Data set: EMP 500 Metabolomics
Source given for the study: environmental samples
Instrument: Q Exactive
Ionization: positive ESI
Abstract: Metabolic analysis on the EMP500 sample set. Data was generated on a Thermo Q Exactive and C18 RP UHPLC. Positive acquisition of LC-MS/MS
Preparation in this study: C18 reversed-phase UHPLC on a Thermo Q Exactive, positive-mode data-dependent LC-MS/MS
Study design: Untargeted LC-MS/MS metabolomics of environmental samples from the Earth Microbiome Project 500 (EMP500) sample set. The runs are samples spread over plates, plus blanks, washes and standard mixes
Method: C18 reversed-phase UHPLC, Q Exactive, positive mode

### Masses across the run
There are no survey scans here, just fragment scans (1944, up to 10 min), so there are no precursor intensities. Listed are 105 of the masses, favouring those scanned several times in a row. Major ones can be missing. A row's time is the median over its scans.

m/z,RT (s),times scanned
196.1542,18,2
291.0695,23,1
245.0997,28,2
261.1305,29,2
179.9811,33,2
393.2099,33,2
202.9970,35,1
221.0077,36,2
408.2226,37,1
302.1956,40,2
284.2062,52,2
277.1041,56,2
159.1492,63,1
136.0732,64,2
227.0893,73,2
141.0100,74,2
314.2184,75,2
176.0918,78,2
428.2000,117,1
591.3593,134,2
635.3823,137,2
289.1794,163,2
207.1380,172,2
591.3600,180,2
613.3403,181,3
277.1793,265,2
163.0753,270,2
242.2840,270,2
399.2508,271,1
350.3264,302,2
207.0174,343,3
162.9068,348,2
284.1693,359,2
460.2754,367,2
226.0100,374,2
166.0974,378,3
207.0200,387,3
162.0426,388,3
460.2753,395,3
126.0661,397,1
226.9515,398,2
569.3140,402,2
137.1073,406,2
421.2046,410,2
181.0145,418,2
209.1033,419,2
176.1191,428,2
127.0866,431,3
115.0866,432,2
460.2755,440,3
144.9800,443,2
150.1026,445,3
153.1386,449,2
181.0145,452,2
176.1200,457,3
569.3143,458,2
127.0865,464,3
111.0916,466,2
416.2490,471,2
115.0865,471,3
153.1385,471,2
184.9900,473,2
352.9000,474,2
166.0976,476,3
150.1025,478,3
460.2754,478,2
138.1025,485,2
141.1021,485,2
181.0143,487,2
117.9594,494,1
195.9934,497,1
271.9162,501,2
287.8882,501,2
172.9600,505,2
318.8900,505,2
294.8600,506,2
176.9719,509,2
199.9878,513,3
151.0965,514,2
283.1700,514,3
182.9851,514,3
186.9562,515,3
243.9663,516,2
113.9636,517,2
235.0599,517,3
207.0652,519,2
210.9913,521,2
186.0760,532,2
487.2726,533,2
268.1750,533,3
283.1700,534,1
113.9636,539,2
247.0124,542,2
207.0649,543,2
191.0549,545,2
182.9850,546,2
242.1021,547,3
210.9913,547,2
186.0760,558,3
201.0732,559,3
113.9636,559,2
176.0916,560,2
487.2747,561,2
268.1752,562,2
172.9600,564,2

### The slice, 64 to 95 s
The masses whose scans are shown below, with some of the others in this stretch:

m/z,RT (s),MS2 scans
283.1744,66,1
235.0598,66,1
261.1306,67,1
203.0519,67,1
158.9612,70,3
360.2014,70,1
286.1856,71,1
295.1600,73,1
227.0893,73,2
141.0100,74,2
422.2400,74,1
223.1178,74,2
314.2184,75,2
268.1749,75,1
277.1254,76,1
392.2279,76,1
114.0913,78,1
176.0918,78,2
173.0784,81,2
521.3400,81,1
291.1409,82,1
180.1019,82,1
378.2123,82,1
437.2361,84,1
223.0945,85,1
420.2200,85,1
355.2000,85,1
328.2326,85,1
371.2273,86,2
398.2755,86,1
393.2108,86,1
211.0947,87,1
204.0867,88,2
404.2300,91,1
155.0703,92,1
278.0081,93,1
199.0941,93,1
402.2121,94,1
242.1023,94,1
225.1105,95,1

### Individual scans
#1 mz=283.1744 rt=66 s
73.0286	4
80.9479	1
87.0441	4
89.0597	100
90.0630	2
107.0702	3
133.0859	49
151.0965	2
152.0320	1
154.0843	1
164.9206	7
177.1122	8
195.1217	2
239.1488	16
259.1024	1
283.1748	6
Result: Peaks explained: 239.1488 C10H23O6+, 177.1122 C8H17O4+, 151.0965 C6H15O4+, 89.0597 C4H9O2+, 87.0441 C4H7O2+. Level 2: Hexaethylene glycol | C12H26O7 | [M+H]+ | OCCOCCOCCOCCOCCOCCO Isomers are not excluded.

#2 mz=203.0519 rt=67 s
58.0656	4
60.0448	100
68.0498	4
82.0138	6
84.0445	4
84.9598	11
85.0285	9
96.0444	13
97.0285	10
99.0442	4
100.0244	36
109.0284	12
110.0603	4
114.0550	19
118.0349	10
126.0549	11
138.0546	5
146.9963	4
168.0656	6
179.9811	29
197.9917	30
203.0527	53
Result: Tentative composition C6H12NaO6+. Another ion of the same compound would help confirm this. Some main peaks are unassigned, so the spectrum may be mixed.

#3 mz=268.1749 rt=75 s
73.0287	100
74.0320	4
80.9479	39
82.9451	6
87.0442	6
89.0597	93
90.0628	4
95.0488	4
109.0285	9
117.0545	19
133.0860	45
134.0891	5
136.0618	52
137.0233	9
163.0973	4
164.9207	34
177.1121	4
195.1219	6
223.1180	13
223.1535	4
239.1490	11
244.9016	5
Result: Likely formula C11H22O6 ([M+NH4]+, ion C11H26NO6+).
Chance of each structure for C11H22O6 [M+NH4]+: 10% CCOCCOCCOCCOCCOC=O (in silico); 9% 3-[2-[2-[2-(2-hydroxyethoxy)ethoxy]ethoxy]ethoxy]propanal, O=CCCOCCOCCOCCOCCO; 4% 2-[2-[2-[2-(oxiran-2-ylmethoxy)ethoxy]ethoxy]ethoxy]ethanol, OCCOCCOCCOCCOCC1CO1; 77% other

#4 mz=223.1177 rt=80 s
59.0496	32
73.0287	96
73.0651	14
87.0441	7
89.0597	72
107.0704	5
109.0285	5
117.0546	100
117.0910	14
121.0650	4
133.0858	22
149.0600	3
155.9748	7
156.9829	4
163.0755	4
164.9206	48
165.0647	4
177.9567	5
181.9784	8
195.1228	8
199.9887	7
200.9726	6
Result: Likely 2-[2-[2-(2-hydroxyethoxy)ethoxy]ethoxy]ethyl formate, O=COCCOCCOCCOCCO (C9H18O6, [M+H]+).
Chance of each structure for C9H18O6 [M+H]+: 71% 2-[2-[2-(2-hydroxyethoxy)ethoxy]ethoxy]ethyl formate, O=COCCOCCOCCOCCO; 29% other

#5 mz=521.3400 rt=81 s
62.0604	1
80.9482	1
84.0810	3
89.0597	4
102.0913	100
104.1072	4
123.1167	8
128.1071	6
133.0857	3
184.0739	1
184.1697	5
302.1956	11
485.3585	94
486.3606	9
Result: By mass alone: 128.1071 C7H14NO+, 123.1167 C9H15+, 102.0913 C5H12NO+. No formula scored well. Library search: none.

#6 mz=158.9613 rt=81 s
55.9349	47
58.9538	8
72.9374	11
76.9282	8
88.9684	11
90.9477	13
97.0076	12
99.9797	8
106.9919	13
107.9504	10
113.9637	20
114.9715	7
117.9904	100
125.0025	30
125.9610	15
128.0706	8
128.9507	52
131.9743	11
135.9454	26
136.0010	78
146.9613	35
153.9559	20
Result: Reads as salt cluster ion.

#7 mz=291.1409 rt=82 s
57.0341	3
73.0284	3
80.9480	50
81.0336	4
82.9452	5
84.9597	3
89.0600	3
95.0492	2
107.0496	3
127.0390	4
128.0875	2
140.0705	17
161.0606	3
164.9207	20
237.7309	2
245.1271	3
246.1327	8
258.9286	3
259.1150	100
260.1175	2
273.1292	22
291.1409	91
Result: Losses from the precursor: CH4O to 259.1150. Tentative composition C11H24NaO7+. Another ion of the same compound would help confirm this.

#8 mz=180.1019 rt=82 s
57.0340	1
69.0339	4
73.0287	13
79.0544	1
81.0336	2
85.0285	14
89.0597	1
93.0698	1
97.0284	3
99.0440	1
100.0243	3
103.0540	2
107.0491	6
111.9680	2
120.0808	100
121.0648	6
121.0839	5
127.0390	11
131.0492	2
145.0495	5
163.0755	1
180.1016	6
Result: Losses from the precursor: C2H4O2 to 120.0808. Peaks explained: 120.0808 C8H10N+, 85.0285 C4H5O2+, 73.0287 C3H5O2+. Likely formula C10H13NO2 ([M+H]+, ion C10H14NO2+).
Chance of each structure for C10H13NO2 [M+H]+: 37% Methyl l-phenylalaninate, COC(=O)C(N)Cc1ccccc1; 63% other

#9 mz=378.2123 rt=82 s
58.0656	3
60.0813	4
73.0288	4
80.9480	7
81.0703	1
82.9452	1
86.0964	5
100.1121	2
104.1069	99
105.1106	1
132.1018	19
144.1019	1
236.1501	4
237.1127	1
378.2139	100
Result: Tentative composition C17H32NO8+. Another ion of the same compound would help confirm this.

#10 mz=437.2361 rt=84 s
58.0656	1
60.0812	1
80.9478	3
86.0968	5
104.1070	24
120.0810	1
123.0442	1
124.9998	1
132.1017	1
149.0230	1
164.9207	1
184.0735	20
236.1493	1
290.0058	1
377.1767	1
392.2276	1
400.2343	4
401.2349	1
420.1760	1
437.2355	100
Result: By mass alone: 104.1070 C5H14NO+, 86.0968 C5H12N+. Possible markers: 104.1070 (choline). No formula scored well. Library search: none.

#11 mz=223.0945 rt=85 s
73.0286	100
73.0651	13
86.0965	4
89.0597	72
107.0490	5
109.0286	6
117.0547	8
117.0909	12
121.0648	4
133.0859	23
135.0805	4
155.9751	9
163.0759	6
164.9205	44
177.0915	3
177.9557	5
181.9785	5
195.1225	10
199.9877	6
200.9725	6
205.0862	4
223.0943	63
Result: Tentative composition C10H16NaO4+. Another ion of the same compound would help confirm this.

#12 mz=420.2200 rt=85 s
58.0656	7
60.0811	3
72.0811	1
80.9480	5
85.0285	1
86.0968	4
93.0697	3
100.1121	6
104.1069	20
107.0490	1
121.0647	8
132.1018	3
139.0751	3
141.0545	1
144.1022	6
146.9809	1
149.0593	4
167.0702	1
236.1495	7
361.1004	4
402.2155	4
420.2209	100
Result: By mass alone: 144.1022 C7H14NO2+, 121.0647 C8H9O+, 104.1069 C5H14NO+, 100.1121 C6H14N+, 58.0656 C3H8N+. Possible markers: 104.1069 (choline). No formula scored well. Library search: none.

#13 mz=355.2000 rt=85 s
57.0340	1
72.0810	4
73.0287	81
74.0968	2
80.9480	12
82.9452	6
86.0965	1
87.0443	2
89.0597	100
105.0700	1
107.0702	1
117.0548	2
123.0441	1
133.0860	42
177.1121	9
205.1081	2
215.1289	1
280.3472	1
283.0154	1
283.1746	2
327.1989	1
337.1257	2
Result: By mass alone: 89.0597 C4H9O2+, 73.0287 C3H5O2+. Possible markers: 89.0597 (polyethylene glycol unit). No formula scored well. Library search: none.

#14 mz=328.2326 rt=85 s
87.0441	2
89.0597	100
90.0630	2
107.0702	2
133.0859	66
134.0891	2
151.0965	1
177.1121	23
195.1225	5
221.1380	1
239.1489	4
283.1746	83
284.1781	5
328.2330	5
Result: Losses from the precursor: C2H7N to 283.1746. Tentatively CCOCCOCCOCCOCCOCCOCCO (C14H30O7, [M+NH4]+).
Chance of each structure for C14H30O7 [M+NH4]+: 63% CCOCCOCCOCCOCCOCCOCCO; 37% other

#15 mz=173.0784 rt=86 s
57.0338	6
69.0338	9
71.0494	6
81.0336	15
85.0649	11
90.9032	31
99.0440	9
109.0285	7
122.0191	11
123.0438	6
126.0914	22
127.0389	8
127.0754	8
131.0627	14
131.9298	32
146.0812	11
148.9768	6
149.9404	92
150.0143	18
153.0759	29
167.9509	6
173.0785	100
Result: Assigned ions: 85.0649 C5H9O+, 81.0336 C5H5O+. Tentative composition C6H14NaO4+. Some main peaks are unassigned, so the spectrum may be mixed.

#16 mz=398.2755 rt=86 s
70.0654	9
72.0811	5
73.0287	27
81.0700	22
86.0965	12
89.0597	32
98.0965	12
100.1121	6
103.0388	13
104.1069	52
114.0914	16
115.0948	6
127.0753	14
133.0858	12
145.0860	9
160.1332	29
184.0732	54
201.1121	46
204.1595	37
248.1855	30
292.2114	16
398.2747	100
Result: By mass alone: 160.1332 C8H18NO2+, 104.1069 C5H14NO+, 89.0597 C4H9O2+, 81.0700 C6H9+, 73.0287 C3H5O2+. Possible markers: 104.1069 (choline), 89.0597 (polyethylene glycol unit). No formula scored well. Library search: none.

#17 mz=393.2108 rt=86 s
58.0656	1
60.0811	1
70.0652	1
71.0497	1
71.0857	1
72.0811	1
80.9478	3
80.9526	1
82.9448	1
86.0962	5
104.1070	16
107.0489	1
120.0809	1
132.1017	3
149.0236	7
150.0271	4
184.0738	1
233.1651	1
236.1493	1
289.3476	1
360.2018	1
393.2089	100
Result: By mass alone: 132.1017 C6H14NO2+, 120.0809 C8H10N+, 104.1070 C5H14NO+, 86.0962 C5H12N+, 71.0857 C5H11+. Possible markers: 104.1070 (choline). No formula scored well. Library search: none.

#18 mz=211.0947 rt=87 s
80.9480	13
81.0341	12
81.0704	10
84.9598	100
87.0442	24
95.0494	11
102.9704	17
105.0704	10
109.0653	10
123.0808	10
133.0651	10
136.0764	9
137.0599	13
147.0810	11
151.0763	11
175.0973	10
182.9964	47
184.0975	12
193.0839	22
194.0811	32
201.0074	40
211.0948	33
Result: Losses from the precursor: H2O to 193.0839. Tentative composition C9H16NaO4+. The call may need more than this one scan. Some main peaks are unassigned, so the spectrum may be mixed.

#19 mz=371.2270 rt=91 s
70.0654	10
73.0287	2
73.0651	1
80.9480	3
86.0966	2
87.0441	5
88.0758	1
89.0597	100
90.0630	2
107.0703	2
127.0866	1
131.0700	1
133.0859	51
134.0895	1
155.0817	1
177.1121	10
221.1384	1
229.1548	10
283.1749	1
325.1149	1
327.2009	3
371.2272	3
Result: By mass alone: 89.0597 C4H9O2+, 87.0441 C4H7O2+, 70.0654 C4H8N+. Possible markers: 89.0597 (polyethylene glycol unit). No formula scored well. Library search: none.

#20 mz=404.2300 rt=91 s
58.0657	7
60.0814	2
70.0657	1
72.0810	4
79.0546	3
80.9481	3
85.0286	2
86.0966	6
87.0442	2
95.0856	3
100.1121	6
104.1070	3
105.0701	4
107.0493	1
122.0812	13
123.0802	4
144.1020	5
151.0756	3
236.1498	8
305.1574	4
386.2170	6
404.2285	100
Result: Likely formula C20H29N5O4 ([M+H]+, ion C20H30N5O4+). A better scan would help confirm this.

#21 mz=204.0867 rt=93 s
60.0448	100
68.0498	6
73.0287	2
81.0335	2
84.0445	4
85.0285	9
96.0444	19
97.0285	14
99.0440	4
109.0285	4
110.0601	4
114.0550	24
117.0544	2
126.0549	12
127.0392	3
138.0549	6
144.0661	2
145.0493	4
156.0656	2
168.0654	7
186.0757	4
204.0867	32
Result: Level 3: related to the [M+H-H2O]+ ion of Glucosamine, NC1C(O)OC(CO)C(O)C1O, with +C2H2O (+42.0106 Da). 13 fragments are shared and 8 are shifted. That gives C8H14NO5+. The link is tentative.

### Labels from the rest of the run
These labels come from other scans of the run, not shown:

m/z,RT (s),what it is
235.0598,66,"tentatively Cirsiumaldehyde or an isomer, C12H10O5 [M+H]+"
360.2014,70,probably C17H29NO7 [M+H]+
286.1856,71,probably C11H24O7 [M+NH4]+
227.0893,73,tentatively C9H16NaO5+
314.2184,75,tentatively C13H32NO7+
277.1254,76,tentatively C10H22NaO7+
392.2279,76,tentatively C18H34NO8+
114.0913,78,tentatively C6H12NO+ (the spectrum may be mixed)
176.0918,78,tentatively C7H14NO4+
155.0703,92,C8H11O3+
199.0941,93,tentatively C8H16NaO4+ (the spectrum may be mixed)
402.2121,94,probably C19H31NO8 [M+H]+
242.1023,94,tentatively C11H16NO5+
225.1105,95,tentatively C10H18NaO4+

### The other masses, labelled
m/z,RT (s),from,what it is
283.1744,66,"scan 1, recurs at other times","putatively Hexaethylene glycol, C12H26O7 [M+H]+, usually a lab contaminant (perhaps background, or a peak's tail)"
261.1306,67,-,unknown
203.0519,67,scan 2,tentatively C6H12NaO6+ (the spectrum may be mixed)
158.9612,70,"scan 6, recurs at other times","probably a salt cluster ion (perhaps background, or a peak's tail)"
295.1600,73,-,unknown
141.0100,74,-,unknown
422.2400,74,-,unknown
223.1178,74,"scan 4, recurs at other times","likely 2-[2-[2-(2-hydroxyethoxy)ethoxy]ethoxy]ethyl formate, C9H18O6 [M+H]+, usually a lab contaminant (perhaps background, or a peak's tail)"
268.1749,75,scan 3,probably C11H22O6 [M+NH4]+
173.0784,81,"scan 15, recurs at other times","tentatively C6H14NaO4+ (the spectrum may be mixed) (perhaps background, or a peak's tail)"
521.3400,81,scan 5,unknown
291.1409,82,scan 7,tentatively C11H24NaO7+
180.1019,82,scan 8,probably C10H13NO2 [M+H]+
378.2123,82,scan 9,tentatively C17H32NO8+
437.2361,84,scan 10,unknown
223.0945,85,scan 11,tentatively C10H16NaO4+
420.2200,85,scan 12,unknown
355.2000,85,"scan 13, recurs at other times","unknown (perhaps background, or a peak's tail)"
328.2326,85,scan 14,"tentatively CCOCCOCCOCCOCCOCCOCCO, C14H30O7 [M+NH4]+, usually a lab contaminant"
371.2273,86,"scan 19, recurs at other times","unknown (perhaps background, or a peak's tail)"
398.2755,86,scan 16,unknown
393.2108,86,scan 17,unknown
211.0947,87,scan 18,tentatively C9H16NaO4+ (the spectrum may be mixed)
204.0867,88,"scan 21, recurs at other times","C8H14NO5+ (perhaps background, or a peak's tail)"
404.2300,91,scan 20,probably C20H29N5O4 [M+H]+
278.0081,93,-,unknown